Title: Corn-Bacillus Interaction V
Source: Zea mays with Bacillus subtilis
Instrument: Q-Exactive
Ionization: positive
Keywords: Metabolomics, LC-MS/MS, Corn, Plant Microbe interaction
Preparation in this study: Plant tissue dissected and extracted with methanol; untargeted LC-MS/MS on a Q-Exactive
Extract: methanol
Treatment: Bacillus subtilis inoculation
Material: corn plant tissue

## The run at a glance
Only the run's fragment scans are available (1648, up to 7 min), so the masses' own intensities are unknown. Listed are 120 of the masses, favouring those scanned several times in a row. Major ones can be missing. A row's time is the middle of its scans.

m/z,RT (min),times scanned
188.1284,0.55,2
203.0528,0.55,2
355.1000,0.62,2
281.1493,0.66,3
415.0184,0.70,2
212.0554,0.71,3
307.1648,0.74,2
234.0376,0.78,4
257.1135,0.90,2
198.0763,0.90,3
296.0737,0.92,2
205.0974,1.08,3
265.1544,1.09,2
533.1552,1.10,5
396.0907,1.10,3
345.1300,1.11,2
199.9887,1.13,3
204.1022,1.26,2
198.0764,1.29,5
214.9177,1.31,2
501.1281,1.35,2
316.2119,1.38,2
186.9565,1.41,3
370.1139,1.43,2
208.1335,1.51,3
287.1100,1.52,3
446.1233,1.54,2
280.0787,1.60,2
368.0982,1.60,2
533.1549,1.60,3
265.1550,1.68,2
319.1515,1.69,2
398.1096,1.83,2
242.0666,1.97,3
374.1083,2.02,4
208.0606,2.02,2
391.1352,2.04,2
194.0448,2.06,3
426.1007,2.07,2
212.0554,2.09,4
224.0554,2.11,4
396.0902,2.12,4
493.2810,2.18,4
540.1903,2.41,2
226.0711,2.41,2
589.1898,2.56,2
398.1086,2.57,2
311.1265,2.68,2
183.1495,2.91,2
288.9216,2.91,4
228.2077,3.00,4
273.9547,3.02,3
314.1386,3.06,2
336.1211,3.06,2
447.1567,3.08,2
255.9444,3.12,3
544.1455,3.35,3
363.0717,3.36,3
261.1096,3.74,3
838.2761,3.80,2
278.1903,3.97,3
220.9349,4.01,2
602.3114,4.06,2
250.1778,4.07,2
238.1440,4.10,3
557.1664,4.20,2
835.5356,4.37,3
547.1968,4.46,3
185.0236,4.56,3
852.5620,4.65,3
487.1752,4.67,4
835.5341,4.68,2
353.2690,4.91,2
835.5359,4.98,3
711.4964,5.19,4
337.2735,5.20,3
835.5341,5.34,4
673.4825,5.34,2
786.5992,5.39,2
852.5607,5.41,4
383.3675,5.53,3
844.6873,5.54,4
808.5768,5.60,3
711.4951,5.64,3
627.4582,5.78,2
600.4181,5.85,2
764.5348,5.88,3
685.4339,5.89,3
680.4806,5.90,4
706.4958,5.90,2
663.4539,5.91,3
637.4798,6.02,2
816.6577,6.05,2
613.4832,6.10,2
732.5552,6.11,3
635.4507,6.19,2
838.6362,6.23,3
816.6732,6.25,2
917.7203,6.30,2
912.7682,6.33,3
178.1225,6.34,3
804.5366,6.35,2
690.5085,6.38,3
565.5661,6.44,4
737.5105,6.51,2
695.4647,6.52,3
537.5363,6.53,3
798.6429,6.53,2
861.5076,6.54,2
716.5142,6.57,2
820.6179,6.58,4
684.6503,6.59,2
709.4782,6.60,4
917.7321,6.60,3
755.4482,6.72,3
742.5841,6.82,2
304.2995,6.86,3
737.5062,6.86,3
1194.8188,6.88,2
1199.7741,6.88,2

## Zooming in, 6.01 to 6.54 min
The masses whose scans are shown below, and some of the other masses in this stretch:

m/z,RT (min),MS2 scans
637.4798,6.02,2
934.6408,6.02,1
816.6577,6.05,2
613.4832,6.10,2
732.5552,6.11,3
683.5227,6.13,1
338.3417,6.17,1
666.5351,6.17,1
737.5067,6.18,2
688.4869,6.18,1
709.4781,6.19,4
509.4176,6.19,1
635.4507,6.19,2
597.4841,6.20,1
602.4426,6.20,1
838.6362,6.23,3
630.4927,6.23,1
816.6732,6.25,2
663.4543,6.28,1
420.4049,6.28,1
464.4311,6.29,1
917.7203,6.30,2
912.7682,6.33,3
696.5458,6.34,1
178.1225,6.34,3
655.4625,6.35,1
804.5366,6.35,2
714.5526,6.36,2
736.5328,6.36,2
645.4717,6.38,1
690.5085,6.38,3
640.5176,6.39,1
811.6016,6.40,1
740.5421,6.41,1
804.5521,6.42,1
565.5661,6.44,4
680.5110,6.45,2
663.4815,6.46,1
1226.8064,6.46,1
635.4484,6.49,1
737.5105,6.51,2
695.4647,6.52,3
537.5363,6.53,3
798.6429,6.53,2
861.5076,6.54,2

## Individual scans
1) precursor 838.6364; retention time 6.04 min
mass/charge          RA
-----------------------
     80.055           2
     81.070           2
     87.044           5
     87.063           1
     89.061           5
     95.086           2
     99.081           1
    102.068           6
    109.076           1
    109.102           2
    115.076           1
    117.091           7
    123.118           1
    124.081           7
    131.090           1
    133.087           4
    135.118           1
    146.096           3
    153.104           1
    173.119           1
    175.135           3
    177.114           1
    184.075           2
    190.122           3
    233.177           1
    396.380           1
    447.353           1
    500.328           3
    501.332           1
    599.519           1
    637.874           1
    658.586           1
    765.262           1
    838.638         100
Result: Likely the lipid HexCer 40:1;O4 (C46H89NO10, [M+Na]+). This ion alone may not settle the call. Estimated probability 0.74.
Fragment ions:
  81.070: C6H9+
  87.044: C4H7O2+
  95.086: C7H11+
  99.081: C6H11O+
  117.091: C6H13O2+
  123.118: C9H15+
  146.096: C10H12N+
  173.119: C12H15N+•
  175.135: C12H17N+•
  184.075: C12H10NO+
  190.122: C12H16NO+
  233.177: C15H23NO+•
  838.638: C46H89NNaO10+ precursor

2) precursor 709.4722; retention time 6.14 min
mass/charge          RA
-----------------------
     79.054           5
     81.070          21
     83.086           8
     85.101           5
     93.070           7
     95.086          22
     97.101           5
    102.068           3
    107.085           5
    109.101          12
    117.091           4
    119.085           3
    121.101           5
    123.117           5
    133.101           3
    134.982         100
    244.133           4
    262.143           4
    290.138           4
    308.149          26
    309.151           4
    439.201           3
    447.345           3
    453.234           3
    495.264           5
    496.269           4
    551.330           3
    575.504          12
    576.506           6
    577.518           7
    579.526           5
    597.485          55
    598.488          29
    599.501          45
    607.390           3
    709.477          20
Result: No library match. Formula: undetermined. Fragments with one fitting formula: 123.117 C9H15+, 109.101 C8H13+, 107.085 C8H11+, 97.101 C7H13+, 95.086 C7H11+, 93.070 C7H9+, 83.086 C6H11+, 81.070 C6H9+.

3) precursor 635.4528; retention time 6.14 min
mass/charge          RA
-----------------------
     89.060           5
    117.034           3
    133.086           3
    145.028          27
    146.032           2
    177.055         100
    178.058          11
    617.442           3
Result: [M+H]+ of C37H62O8; a weak lead is COc1cc(C=CC(=O)OCCCCCCCCCCCCCCCCCCCCCCCC(=O)OCC(O)CO)ccc1O or something close to it. Estimated probability 0.52.
Fragment ions:
  145.028: C9H5O2+
  177.055: C10H9O3+
Candidates for C37H62O8 [M+H]+, with the chance of each:
  COc1cc(C=CC(=O)OCCCCCCCCCCCCCCCCCCCCCCCC(=O)OCC(O)CO)ccc1O (0.24)
  COc1cc(C=CC(=O)OCC(O)COC(=O)CCCCCCCCCCCCCCCCCCCCCCCO)ccc1O (in silico) (0.03)
  something else (0.73)

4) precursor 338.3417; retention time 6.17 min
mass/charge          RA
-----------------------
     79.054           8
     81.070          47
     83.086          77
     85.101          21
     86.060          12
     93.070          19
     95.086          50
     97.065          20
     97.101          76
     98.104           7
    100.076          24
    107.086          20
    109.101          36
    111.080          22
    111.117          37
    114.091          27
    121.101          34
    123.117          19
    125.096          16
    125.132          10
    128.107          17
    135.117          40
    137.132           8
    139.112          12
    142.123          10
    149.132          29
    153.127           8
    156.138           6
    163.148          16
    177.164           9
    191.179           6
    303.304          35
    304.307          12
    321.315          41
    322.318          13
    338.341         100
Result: Ion C22H44NO+, likely [M+H]+ of C22H43NO; structure open. Estimated probability 0.98.
Fragment ions:
  79.054: C6H7+
  81.070: C6H9+
  83.086: C6H11+
  85.101: C6H13+
  86.060: C4H8NO+
  93.070: C7H9+
  95.086: C7H11+
  97.065: C6H9O+
  97.101: C7H13+
  100.076: C5H10NO+
  107.086: C8H11+
  109.101: C8H13+
  111.080: C7H11O+
  111.117: C8H15+
  114.091: C6H12NO+
  121.101: C9H13+
  123.117: C9H15+
  125.096: C8H13O+
  125.132: C9H17+
  128.107: C7H14NO+
  135.117: C10H15+
  137.132: C10H17+
  139.112: C9H15O+
  142.123: C8H16NO+
  149.132: C11H17+
  153.127: C10H17O+
  156.138: C9H18NO+
  163.148: C12H19+
  177.164: C13H21+
  303.304: C22H39+
  321.315: C22H41O+
  338.341: C22H44NO+ precursor

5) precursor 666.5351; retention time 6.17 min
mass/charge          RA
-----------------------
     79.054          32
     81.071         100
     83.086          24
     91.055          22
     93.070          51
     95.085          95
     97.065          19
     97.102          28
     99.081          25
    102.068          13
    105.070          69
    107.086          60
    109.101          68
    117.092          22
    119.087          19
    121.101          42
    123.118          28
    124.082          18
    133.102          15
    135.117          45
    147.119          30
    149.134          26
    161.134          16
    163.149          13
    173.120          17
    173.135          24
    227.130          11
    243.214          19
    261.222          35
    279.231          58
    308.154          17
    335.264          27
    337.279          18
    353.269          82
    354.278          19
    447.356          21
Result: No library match. Formula: undetermined. Fragments with one fitting formula: 135.117 C10H15+, 121.101 C9H13+, 109.101 C8H13+, 107.086 C8H11+, 105.070 C8H9+, 97.065 C6H9O+, 95.085 C7H11+, 93.070 C7H9+, 79.054 C6H7+.

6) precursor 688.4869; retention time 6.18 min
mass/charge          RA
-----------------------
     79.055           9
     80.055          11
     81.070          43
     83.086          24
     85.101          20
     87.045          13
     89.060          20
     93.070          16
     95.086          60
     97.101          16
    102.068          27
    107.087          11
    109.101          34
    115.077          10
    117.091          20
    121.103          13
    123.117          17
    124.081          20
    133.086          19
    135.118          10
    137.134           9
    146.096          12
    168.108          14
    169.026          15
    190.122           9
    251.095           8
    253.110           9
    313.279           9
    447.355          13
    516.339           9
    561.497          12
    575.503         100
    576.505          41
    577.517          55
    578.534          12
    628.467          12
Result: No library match. Formula: undetermined. Precursor loses C2H4O2 to 628.467. Fragments with one fitting formula: 133.086 C6H13O3+, 123.117 C9H15+, 117.091 C6H13O2+, 109.101 C8H13+, 97.101 C7H13+, 95.086 C7H11+, 93.070 C7H9+, 89.060 C4H9O2+, 87.045 C4H7O2+, 85.101 C6H13+, 83.086 C6H11+, 81.070 C6H9+. Possible markers: 133.086 (polyethylene glycol unit), 89.060 (polyethylene glycol unit).

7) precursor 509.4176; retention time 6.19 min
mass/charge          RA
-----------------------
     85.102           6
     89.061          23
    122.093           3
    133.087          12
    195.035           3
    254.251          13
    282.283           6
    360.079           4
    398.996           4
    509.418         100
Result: Tentative composition C29H58NaO5+. This ion alone may not settle the call.

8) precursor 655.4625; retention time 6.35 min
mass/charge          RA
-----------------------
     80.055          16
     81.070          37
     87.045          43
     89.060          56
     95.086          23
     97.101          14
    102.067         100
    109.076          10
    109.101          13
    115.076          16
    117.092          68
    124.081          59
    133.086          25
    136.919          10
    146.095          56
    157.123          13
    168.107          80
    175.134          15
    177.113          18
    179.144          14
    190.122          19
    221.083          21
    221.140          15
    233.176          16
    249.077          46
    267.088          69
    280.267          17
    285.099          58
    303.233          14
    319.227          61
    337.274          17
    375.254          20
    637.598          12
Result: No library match. Formula: undetermined. Fragments with one fitting formula: 133.086 C6H13O3+, 117.092 C6H13O2+, 115.076 C6H11O2+, 109.101 C8H13+, 109.076 C6H9N2+, 97.101 C7H13+, 95.086 C7H11+, 89.060 C4H9O2+, 87.045 C4H7O2+, 81.070 C6H9+. Possible markers: 133.086 (polyethylene glycol unit), 89.060 (polyethylene glycol unit).

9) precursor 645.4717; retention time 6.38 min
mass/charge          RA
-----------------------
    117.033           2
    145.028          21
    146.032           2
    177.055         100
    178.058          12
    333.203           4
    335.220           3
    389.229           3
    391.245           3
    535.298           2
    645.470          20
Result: Tentative composition C37H66NaO7+.
Fragment ions:
  145.028: C9H5O2+
  177.055: C10H9O3+
  645.470: C37H66NaO7+ precursor

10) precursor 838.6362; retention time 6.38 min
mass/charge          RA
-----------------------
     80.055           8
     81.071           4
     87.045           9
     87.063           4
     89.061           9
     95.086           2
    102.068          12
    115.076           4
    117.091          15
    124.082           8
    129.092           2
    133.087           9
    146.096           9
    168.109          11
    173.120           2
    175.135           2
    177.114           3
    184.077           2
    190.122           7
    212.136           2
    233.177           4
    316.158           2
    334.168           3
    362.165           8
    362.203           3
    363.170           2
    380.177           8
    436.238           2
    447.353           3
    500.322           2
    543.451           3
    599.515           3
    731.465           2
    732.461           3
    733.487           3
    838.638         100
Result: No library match. Formula: undetermined. Fragments with one fitting formula: 129.092 C7H13O2+, 117.091 C6H13O2+, 115.076 C6H11O2+, 95.086 C7H11+, 81.071 C6H9+.

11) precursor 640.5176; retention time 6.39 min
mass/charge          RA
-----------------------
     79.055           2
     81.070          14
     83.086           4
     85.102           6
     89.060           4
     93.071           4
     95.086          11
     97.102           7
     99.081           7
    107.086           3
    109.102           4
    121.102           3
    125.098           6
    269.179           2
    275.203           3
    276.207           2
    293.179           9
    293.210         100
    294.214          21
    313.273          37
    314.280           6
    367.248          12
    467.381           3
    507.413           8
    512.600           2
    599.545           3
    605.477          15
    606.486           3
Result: Ion C37H70NO7+, likely [M+NH4]+ of C37H66O7; structure open. Estimated probability 0.92.
Fragment ions:
  81.070: C6H9+
  85.102: C6H13+
  95.086: C7H11+
  97.102: C7H13+
  99.081: C6H11O+
  293.210: C18H29O3+
  313.273: C19H37O3+
  367.248: C21H35O5+
  605.477: C37H65O6+

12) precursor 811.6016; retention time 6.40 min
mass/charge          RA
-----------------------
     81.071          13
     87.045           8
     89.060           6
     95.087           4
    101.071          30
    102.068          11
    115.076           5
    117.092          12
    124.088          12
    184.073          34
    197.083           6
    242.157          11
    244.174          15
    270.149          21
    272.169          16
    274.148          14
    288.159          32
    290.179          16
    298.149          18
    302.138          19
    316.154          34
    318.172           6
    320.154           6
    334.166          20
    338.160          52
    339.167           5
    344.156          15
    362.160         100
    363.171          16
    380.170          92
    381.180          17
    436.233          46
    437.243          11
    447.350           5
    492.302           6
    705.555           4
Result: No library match. Formula: undetermined. Fragments with one fitting formula: 101.071 C4H9N2O+, 89.060 C4H9O2+, 87.045 C4H7O2+.

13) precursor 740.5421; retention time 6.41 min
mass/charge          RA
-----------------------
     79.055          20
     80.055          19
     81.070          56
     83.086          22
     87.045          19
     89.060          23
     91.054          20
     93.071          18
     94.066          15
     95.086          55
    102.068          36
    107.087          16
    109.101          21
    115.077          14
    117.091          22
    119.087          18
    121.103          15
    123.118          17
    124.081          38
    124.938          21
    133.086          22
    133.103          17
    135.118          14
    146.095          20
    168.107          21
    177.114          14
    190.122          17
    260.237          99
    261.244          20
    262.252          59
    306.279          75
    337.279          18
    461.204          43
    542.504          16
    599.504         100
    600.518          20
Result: Tentative composition C38H79NO10P+. This ion alone may not settle the call. Estimated probability 0.80.
Fragment ions:
  79.055: C6H7+
  81.070: C6H9+
  83.086: C6H11+
  87.045: C4H7O2+
  91.054: C7H7+
  93.071: C7H9+
  95.086: C7H11+
  109.101: C8H13+
  117.091: C6H13O2+
  190.122: C12H16NO+
  260.237: C18H30N+
  262.252: C18H32N+
  306.279: C20H36NO+
  600.518: C35H70NO6+

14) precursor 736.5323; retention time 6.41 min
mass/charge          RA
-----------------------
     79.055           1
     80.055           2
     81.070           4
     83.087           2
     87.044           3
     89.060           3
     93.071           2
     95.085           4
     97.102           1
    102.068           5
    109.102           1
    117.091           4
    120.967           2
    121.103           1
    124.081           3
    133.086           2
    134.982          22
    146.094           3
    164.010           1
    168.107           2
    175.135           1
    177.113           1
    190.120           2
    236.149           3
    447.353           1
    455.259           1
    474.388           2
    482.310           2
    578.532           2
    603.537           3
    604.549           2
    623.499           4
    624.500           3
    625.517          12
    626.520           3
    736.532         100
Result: Tentative composition C40H75NNaO9+. This scan alone may not settle the call. Estimated probability 0.82.
Fragment ions:
  79.055: C6H7+
  81.070: C6H9+
  83.087: C6H11+
  87.044: C4H7O2+
  93.071: C7H9+
  95.085: C7H11+
  97.102: C7H13+
  109.102: C8H13+
  117.091: C6H13O2+
  146.094: C8H13NNa+
  190.120: C10H17NNaO+
  236.149: C10H22NO5+
  603.537: C39H71O4+
  625.517: C39H70NaO4+
  736.532: C40H75NNaO9+ precursor

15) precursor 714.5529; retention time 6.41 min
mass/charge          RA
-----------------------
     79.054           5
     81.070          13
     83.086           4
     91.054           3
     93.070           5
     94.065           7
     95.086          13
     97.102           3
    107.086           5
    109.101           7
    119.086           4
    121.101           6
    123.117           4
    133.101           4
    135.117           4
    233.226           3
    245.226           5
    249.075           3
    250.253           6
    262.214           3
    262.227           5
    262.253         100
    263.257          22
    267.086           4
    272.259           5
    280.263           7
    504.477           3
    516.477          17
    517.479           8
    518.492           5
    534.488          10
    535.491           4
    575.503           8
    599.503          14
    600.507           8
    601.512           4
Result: A weak lead: HexCer 34:2;O3, C40H75NO9, [M+H]+. Estimated probability 0.58.
Fragment ions:
  79.054: C6H7+
  81.070: C6H9+
  83.086: C6H11+
  93.070: C7H9+
  94.065: C6H8N+
  95.086: C7H11+
  107.086: C8H11+
  109.101: C8H13+
  121.101: C9H13+
  245.226: C18H29+
  250.253: C17H32N+
  262.253: C18H32N+
  267.086: C13H15O6+
  272.259: C16H34NO2+
  280.263: C18H34NO+
  516.477: C34H62NO2+
  518.492: C34H64NO2+
  534.488: C34H64NO3+
  575.503: C37H67O4+
  599.503: C39H67O4+

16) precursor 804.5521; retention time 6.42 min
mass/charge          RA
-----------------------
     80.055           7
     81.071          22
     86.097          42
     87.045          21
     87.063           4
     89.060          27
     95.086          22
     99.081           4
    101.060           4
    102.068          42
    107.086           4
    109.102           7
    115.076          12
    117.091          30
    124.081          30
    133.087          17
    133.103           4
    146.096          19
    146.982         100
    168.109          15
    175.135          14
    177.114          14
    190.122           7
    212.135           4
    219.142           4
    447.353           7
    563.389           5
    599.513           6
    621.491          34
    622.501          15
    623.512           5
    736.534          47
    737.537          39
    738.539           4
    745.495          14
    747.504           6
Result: A weak lead: PC 36:4, C44H80NO8P, [M+Na]+. This scan alone may not settle the call. Estimated probability 0.56.
Fragment ions:
  81.071: C6H9+
  86.097: C5H12N+
  87.045: C4H7O2+
  95.086: C7H11+
  101.060: C5H9O2+
  115.076: C6H11O2+
  117.091: C6H13O2+
  146.096: C10H12N+
  146.982: C2H5NaO4P+
  175.135: C12H17N+•
  190.122: C12H16NO+
  599.513: C34H73NaO4P+
  621.491: C41H65O4+
  737.537: C42H76NO7P+•

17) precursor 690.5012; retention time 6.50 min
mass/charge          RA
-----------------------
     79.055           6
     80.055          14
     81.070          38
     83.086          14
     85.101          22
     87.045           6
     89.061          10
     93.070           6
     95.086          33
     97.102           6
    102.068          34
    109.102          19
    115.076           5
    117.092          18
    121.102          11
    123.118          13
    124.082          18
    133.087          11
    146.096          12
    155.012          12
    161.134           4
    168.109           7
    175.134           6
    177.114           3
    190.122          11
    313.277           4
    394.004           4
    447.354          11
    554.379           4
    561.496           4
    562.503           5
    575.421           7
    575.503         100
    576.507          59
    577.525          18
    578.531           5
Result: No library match. Formula: undetermined. Fragments with one fitting formula: 115.076 C6H11O2+, 97.102 C7H13+, 95.086 C7H11+, 93.070 C7H9+, 87.045 C4H7O2+, 85.101 C6H13+, 81.070 C6H9+.

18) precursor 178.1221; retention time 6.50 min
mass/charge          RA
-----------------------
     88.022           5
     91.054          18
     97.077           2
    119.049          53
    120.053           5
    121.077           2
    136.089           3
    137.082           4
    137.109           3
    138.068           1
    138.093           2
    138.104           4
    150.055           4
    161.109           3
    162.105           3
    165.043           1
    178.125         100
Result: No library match. Formula candidates: C11H16NO+, score 0.36. Precursor loses C3H9N to 119.049. Fragments with one fitting formula: 91.054 C7H7+. Possible markers: 91.054 (benzyl or tropylium).

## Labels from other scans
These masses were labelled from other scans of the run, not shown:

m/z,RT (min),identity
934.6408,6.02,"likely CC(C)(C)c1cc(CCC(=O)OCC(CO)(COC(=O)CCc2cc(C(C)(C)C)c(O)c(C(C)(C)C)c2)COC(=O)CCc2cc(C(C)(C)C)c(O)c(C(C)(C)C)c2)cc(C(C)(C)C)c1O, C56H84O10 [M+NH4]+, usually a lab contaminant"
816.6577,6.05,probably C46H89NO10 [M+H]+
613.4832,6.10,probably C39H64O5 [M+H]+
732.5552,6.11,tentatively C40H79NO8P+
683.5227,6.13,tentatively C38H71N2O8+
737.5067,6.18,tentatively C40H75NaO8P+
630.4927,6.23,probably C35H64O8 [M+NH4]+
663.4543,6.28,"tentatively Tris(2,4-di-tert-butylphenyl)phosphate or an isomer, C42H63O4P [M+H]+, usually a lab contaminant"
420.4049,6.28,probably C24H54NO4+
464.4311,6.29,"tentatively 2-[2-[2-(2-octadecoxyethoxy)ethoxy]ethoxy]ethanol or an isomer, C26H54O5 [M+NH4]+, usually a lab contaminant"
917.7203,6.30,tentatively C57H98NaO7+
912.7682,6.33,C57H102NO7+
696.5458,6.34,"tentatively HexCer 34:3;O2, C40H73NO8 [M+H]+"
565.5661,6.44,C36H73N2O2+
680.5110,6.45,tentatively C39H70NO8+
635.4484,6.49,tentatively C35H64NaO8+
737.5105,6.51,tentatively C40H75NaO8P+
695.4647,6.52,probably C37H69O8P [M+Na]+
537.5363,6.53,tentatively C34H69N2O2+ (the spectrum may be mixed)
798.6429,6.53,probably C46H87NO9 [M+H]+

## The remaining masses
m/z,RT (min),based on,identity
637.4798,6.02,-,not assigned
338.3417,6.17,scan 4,probably C22H43NO [M+H]+
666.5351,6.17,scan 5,not assigned
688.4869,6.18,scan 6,not assigned
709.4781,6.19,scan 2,not assigned
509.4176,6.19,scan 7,tentatively C29H58NaO5+
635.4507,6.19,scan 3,"tentatively COc1cc(C=CC(=O)OCCCCCCCCCCCCCCCCCCCCCCCC(=O)OCC(O)CO)ccc1O or an isomer, C37H62O8 [M+H]+"
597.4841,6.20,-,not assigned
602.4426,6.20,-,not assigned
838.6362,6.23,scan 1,"likely HexCer 40:1;O4, C46H89NO10 [M+Na]+"
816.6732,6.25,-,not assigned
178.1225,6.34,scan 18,not assigned
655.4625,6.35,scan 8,not assigned
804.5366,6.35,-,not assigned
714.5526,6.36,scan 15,"tentatively HexCer 34:2;O3, C40H75NO9 [M+H]+"
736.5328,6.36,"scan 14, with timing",probably [M+Na]+ of the molecule that gives 714.5526 (tentatively HexCer 34:2;O3)
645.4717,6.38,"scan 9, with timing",probably [M+Na]+ of the molecule that gives 640.5176 (C37H66O7)
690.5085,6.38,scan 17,not assigned
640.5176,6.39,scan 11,probably C37H66O7 [M+NH4]+
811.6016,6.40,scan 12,not assigned
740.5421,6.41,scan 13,tentatively C38H79NO10P+
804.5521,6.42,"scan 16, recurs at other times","tentatively PC 36:4, C44H80NO8P [M+Na]+ (perhaps background, or a peak's tail)"
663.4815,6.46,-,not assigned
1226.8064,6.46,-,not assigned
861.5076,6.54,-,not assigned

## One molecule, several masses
- At 6.36 min, 2 masses probably come from one molecule, tentatively HexCer 34:2;O3 (C40H75NO9): 714.5526 [M+H]+ and 736.5328 [M+Na]+.
- At 6.39 min, 2 masses probably come from one molecule, C37H66O7: 640.5176 [M+NH4]+ and 645.4717 [M+Na]+.